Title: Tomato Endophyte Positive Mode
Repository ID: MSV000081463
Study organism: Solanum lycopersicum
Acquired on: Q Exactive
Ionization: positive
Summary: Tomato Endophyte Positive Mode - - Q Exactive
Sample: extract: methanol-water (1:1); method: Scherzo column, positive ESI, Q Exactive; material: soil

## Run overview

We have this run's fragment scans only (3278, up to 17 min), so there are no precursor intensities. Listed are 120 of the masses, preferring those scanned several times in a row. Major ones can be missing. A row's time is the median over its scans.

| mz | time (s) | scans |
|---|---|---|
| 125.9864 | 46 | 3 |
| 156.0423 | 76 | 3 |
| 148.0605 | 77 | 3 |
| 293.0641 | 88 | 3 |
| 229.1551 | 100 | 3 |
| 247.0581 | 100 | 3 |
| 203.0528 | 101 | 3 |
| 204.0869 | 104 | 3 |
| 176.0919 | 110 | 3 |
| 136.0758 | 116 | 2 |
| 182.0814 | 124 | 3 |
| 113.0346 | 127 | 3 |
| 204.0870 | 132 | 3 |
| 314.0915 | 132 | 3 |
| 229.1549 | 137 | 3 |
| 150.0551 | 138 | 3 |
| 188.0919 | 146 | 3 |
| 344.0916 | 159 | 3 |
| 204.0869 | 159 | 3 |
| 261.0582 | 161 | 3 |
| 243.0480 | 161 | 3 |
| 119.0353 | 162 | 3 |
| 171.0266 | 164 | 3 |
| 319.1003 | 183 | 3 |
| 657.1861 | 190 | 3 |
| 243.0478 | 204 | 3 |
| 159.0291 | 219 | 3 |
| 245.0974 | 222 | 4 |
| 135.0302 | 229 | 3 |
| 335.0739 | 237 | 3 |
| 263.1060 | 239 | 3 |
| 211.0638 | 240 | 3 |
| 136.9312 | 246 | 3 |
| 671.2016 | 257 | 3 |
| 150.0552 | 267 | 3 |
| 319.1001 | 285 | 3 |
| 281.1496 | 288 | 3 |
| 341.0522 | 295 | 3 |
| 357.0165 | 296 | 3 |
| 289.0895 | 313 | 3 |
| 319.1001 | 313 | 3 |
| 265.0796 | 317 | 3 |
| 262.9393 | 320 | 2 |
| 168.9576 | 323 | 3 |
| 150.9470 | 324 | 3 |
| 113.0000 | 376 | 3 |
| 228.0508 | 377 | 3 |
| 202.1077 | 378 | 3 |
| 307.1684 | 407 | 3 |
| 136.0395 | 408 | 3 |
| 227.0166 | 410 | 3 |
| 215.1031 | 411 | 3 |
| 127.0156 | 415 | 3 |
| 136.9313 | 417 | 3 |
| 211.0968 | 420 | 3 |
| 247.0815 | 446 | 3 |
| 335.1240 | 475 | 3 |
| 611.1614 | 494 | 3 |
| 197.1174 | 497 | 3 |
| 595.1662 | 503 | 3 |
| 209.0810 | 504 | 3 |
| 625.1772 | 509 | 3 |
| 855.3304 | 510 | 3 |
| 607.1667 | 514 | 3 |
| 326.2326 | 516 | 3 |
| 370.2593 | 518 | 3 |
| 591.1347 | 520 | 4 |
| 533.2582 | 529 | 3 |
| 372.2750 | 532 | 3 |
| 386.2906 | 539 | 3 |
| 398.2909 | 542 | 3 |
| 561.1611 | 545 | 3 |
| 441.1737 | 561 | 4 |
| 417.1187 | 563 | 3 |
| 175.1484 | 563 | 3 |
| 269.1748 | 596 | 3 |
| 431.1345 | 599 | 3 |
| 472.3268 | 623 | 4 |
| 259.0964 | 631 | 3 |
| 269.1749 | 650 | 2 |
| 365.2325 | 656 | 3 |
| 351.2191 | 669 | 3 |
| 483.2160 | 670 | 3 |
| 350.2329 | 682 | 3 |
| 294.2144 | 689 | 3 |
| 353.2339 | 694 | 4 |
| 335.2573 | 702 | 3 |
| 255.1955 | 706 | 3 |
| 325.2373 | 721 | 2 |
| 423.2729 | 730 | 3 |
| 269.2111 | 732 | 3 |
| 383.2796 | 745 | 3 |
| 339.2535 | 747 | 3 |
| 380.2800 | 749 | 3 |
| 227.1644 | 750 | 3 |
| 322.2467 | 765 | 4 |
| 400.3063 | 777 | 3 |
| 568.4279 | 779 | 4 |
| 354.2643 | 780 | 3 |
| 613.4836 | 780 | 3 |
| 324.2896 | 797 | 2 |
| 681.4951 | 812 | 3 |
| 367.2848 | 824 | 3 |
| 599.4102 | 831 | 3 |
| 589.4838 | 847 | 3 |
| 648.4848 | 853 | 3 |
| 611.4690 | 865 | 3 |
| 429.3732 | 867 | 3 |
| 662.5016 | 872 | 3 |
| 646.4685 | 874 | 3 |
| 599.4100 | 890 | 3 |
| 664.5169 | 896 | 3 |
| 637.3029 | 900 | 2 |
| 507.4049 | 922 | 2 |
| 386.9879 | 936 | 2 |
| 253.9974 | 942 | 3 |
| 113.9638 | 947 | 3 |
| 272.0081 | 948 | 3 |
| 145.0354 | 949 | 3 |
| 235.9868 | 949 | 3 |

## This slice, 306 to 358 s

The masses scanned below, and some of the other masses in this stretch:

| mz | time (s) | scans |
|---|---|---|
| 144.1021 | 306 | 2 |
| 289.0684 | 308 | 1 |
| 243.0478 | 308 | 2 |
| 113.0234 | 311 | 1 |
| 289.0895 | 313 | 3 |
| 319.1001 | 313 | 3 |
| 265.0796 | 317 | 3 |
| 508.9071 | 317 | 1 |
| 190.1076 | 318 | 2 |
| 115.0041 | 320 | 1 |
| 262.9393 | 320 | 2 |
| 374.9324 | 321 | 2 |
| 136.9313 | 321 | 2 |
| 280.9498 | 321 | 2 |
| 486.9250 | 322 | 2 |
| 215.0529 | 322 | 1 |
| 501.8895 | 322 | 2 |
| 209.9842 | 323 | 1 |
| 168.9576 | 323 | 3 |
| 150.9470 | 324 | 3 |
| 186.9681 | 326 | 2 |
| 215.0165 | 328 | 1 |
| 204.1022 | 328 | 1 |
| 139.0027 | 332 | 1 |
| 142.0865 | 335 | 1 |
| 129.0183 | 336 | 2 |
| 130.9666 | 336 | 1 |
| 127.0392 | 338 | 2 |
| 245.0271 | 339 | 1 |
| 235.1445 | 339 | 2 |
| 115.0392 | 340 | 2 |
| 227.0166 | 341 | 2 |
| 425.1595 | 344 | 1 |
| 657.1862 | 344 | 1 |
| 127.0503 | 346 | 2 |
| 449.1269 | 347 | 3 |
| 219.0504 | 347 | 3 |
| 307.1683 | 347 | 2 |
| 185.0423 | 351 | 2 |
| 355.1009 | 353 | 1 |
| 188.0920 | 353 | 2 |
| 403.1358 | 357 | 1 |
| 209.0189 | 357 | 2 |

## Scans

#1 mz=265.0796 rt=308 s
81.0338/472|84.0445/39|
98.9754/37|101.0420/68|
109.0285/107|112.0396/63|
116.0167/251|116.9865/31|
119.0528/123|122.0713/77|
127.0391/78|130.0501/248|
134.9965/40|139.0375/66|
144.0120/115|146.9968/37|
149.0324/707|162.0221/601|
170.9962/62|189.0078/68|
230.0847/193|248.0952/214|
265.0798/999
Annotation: Likely formula C10H14N2O5 ([M+Na]+, ion C10H14N2NaO5+). Estimated probability 0.94.
Fragment ions:
- 265.0798 C10H14N2NaO5+ precursor
- 149.0324 C5H6N2NaO2+ (loss of C5H8O3)
- 139.0375 C5H8NaO3+ (loss of C5H6N2O2)
- 130.0501 C5H8NO3+ (loss of C5H6NNaO2)
- 127.0391 C6H7O3+ (loss of C4H7N2NaO2)
- 112.0396 C5H6NO2+ (loss of C5H8NNaO3)
- 109.0285 C6H5O2+ (loss of C4H9N2NaO3)
- 84.0445 C4H6NO+ (loss of C6H8NNaO4)
- 81.0338 C5H5O+ (loss of C5H9N2NaO4)
Structure candidates for C10H14N2O5 [M+Na]+, most likely first:
- Thymidine, Cc1cn(C2CC(O)C(CO)O2)c(=O)[nH]c1=O: 16%
- Cc1cn(C2OCC(O)C2CO)c(=O)nc1O: 3%
- not listed: 81%

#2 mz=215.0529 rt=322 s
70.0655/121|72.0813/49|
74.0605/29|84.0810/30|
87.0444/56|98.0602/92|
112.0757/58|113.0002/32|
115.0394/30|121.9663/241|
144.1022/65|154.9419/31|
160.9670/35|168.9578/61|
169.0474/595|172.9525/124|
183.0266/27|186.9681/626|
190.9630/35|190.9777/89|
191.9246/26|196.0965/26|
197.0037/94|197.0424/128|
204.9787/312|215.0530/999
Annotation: Mass differences fit H2O to 197.0424, CH2O2 to 169.0474. By mass alone: 87.0444 C4H7O2+. Formula: undetermined. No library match.

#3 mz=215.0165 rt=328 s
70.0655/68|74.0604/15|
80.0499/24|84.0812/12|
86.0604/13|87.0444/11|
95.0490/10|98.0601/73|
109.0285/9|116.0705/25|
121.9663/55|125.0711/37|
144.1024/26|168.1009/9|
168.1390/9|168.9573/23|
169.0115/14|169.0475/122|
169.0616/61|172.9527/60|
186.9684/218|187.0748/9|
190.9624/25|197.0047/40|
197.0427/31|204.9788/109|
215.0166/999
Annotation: Formula: undetermined. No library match.

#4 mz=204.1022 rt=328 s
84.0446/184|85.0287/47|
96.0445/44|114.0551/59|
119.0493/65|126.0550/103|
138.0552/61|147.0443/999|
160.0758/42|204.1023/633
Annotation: [M+H]+ of C12H13NO2; a weak lead is N-cyclopropyl-3-(4-hydroxyphenyl)prop-2-enamide, O=C(C=Cc1ccc(O)cc1)NC1CC1 or something close to it. Estimated probability 0.51.
Fragment ions:
- 204.1023 C12H14NO2+ precursor
- 160.0758 C10H10NO+ (loss of C2H4O)
- 147.0443 C9H7O2+ (loss of C3H7N)
- 138.0552 C7H8NO2+ (loss of C5H6)
- 126.0550 C6H8NO2+ (loss of C6H6)
- 119.0493 C8H7O+ (loss of C4H7NO)
- 114.0551 C5H8NO2+ (loss of C7H6)
- 96.0445 C5H6NO+ (loss of C7H8O)
- 85.0287 C4H5O2+ (loss of C8H9N)
- 84.0446 C4H6NO+ (loss of C8H8O)
Structure candidates for C12H13NO2 [M+H]+, most likely first:
- N-cyclopropyl-3-(4-hydroxyphenyl)prop-2-enamide, O=C(C=Cc1ccc(O)cc1)NC1CC1: 42%
- 3-(4-hydroxyphenyl)-N-prop-2-enylprop-2-enamide, C=CCNC(=O)C=Cc1ccc(O)cc1: 23%
- not listed: 35%

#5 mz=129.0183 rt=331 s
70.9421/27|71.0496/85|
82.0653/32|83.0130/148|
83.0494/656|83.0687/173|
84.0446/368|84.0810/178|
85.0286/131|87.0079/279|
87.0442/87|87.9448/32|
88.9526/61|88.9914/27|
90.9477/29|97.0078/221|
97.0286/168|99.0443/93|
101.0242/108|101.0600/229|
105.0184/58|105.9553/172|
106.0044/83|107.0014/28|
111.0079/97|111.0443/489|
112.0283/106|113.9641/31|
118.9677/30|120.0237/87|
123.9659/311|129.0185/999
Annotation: Mass differences fit CO to 101.0242, C2H2O to 87.0079, CO2 to 85.0286, CH2O2 to 83.0130. By mass alone: 111.0079 C5H3O3+, 97.0286 C5H5O2+, 87.0079 C3H3O3+, 85.0286 C4H5O2+, 83.0130 C4H3O2+. Formula: undetermined. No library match.

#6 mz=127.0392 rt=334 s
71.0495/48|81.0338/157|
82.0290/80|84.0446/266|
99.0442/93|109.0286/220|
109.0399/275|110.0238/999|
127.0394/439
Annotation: Ion formula C6H7O3+; adduct and structure open.

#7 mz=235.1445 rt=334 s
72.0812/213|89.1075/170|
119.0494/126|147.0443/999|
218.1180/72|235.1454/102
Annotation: [M+H]+ of C13H18N2O2; probably Coumaroyl putrescin, NCCCCNC(=O)C=Cc1ccc(O)cc1 or a near isomer. Estimated probability 0.83. Likely class: Cinnamic acids and derivatives.
Fragment ions:
- 235.1454 C13H19N2O2+ precursor
- 218.1180 C13H16NO2+ (loss of NH3)
- 147.0443 C9H7O2+ (loss of C4H12N2)
- 119.0494 C8H7O+ (loss of C5H12N2O)
- 89.1075 C4H13N2+ (loss of C9H6O2)
- 72.0812 C4H10N+ (loss of C9H9NO2)
Structure candidates for C13H18N2O2 [M+H]+, most likely first:
- Coumaroyl putrescin, NCCCCNC(=O)C=Cc1ccc(O)cc1: 45%
- not listed: 55%

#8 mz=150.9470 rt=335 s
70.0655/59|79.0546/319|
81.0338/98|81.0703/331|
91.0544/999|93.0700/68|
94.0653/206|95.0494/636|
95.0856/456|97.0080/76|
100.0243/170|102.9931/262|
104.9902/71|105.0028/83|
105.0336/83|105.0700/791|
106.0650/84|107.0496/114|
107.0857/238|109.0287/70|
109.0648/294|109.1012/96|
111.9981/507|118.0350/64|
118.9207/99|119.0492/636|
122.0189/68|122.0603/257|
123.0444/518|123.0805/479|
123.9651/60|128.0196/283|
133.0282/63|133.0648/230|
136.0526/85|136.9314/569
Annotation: Formula: undetermined. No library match.

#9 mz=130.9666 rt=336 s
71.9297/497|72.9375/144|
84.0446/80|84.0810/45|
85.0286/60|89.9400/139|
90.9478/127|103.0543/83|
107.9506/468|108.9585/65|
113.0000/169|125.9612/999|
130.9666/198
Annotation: Reads as inorganic or metal-containing ion. Estimated probability 0.80.

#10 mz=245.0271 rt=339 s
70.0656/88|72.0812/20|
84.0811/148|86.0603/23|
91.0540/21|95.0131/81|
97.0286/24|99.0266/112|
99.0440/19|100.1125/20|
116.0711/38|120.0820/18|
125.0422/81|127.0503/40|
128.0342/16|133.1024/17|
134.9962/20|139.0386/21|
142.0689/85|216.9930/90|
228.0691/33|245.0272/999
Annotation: By mass alone: 95.0131 C5H3O2+, 91.0540 C7H7+. Formula: undetermined. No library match.

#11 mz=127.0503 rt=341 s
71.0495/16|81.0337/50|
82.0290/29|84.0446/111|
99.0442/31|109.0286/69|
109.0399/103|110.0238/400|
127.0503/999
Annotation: Ion formula C5H7N2O2+; adduct and structure open. Estimated probability 1.00. Likely class: Diazines.
Fragment ions:
- 127.0503 C5H7N2O2+ precursor
- 110.0238 C5H4NO2+ (loss of NH3)
- 109.0399 C5H5N2O+ (loss of H2O)
- 84.0446 C4H6NO+ (loss of HNCO)
- 82.0290 C4H4NO+ (loss of CH3NO)
- 71.0495 C4H7O+ (loss of CN2O)

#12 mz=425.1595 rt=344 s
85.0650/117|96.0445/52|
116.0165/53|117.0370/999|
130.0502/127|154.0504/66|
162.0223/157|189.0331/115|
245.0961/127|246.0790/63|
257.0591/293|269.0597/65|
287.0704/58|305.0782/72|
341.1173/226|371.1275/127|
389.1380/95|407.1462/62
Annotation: Mass differences fit 3 H2O to 371.1275, C6H12O6 to 245.0961. By mass alone: 154.0504 C7H8NO3+, 130.0502 C5H8NO3+, 96.0445 C5H6NO+, 85.0650 C5H9O+. Formula: undetermined. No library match.

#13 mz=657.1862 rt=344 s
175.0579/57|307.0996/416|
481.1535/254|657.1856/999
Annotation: Likely formula C23H38O20 ([M+Na]+, ion C23H38NaO20+). Estimated probability 0.91.
Fragment ions:
- 657.1856 C23H38NaO20+ precursor
- 481.1535 C17H30NaO14+ (loss of C6H8O6)
- 307.0996 C10H20NaO9+
- 175.0579 C5H12NaO5+

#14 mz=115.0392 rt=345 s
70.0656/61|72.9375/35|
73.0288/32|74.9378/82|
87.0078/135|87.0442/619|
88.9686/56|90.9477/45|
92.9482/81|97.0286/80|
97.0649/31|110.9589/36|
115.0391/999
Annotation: Likely formula C5H6O3 ([M+H]+, ion C5H7O3+). This scan alone may not settle the call. Estimated probability 0.83.
Fragment ions:
- 115.0391 C5H7O3+ precursor
- 97.0286 C5H5O2+ (loss of H2O)
- 87.0442 C4H7O2+ (loss of CO)
- 87.0078 C3H3O3+ (loss of C2H4)
- 73.0288 C3H5O2+ (loss of C2H2O)
Structure candidates for C5H6O3 [M+H]+, most likely first:
- CC1=C(O)C(=O)CO1: 14%
- 2,3-dihydro-1,4-dioxepin-5-one, O=C1C=COCCO1: 7%
- oxane-2,4-dione, O=C1CCOC(=O)C1: 4%
- not listed: 75%

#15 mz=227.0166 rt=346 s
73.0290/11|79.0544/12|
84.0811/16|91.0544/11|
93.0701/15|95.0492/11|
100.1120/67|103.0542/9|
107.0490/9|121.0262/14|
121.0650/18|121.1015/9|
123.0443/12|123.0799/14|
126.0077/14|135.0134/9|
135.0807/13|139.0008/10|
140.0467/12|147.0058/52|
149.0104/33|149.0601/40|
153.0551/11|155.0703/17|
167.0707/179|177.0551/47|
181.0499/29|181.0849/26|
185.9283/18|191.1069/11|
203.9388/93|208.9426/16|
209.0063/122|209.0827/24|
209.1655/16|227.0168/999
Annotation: Likely formula C7H8O7 ([M+Na]+, ion C7H8NaO7+).

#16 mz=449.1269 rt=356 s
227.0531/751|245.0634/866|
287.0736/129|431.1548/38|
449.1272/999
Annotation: Likely formula C16H26O13 ([M+Na]+, ion C16H26NaO13+). Estimated probability 0.93.
Fragment ions:
- 449.1272 C16H26NaO13+ precursor
- 287.0736 C10H16NaO8+ (loss of C6H10O5)
- 245.0634 C8H14NaO7+
- 227.0531 C8H12NaO6+
Structure candidates for C16H26O13 [M+Na]+, most likely first:
- CC(=O)OCC1OC(OC2(CO)OC(CO)C(O)C2OC(C)=O)C(O)C(O)C1O: 15%
- CC(=O)OCC1OC(OC2(CO)OC(CO)C(OC(C)=O)C2O)C(O)C(O)C1O: 10%
- 6',6''-diacetyl-beta-sophorose, CC(=O)OCC1OC(OC2C(O)OC(COC(C)=O)C(O)C2O)C(O)C(O)C1O: 4%
- CC(=O)OCC1OC(CO)(OC2OC(CO)C(O)C(OC(C)=O)C2O)C(O)C1O: 4%
- not listed: 67%

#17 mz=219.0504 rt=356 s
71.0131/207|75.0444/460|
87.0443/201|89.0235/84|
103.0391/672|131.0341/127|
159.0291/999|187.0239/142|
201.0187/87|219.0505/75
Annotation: Likely formula C8H10O7 ([M+H]+, ion C8H11O7+). Estimated probability 0.76.
Fragment ions:
- 219.0505 C8H11O7+ precursor
- 187.0239 C7H7O6+ (loss of CH4O)
- 159.0291 C6H7O5+ (loss of C2H4O2)
- 131.0341 C5H7O4+ (loss of C3H4O3)
- 103.0391 C4H7O3+ (loss of C4H4O4)
- 89.0235 C3H5O3+ (loss of C5H6O4)
- 87.0443 C4H7O2+ (loss of C4H4O5)
- 75.0444 C3H7O2+ (loss of C5H4O5)
- 71.0131 C3H3O2+ (loss of C5H8O5)

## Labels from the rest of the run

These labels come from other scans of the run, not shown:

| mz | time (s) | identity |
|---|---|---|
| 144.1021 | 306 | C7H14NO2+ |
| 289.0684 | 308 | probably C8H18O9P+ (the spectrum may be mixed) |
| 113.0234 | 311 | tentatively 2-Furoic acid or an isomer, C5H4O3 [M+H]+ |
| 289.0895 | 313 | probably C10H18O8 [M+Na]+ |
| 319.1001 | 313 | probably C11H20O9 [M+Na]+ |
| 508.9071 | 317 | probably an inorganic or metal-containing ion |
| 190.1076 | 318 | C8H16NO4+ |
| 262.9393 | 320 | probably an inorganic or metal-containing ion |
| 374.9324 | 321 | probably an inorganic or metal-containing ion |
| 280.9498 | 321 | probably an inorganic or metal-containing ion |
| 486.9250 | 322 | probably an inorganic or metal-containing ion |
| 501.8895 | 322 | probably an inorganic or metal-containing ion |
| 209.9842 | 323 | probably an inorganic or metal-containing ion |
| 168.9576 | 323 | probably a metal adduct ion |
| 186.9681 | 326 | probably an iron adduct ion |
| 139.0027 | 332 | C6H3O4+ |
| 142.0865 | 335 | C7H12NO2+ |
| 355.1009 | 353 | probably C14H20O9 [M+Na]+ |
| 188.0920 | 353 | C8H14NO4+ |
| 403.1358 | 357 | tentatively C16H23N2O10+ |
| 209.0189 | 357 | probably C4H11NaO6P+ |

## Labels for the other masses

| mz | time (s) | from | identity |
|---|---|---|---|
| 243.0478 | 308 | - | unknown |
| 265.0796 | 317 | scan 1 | probably C10H14N2O5 [M+Na]+ |
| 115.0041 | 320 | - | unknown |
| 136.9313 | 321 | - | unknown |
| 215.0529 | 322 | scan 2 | unknown |
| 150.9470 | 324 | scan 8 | unknown |
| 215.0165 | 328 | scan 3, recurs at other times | unknown (perhaps background, or a peak's tail) |
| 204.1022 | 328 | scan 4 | tentatively N-cyclopropyl-3-(4-hydroxyphenyl)prop-2-enamide or an isomer, C12H13NO2 [M+H]+ |
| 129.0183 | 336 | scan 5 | unknown |
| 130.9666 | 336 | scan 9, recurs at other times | probably an inorganic or metal-containing ion (perhaps background, or a peak's tail) |
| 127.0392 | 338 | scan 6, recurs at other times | probably C6H7O3+ (perhaps background, or a peak's tail) |
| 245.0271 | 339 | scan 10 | unknown |
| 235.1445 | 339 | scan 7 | likely Coumaroyl putrescin or an isomer, C13H18N2O2 [M+H]+ |
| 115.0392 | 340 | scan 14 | probably C5H6O3 [M+H]+ |
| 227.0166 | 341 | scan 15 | probably C7H8O7 [M+Na]+ |
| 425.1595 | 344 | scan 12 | unknown |
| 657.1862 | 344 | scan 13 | probably C23H38O20 [M+Na]+ |
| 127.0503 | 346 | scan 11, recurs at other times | C5H7N2O2+ (perhaps background, or a peak's tail) |
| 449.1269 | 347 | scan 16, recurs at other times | probably C16H26O13 [M+Na]+ (perhaps background, or a peak's tail) |
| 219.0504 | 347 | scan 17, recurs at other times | probably C8H10O7 [M+H]+ (perhaps background, or a peak's tail) |
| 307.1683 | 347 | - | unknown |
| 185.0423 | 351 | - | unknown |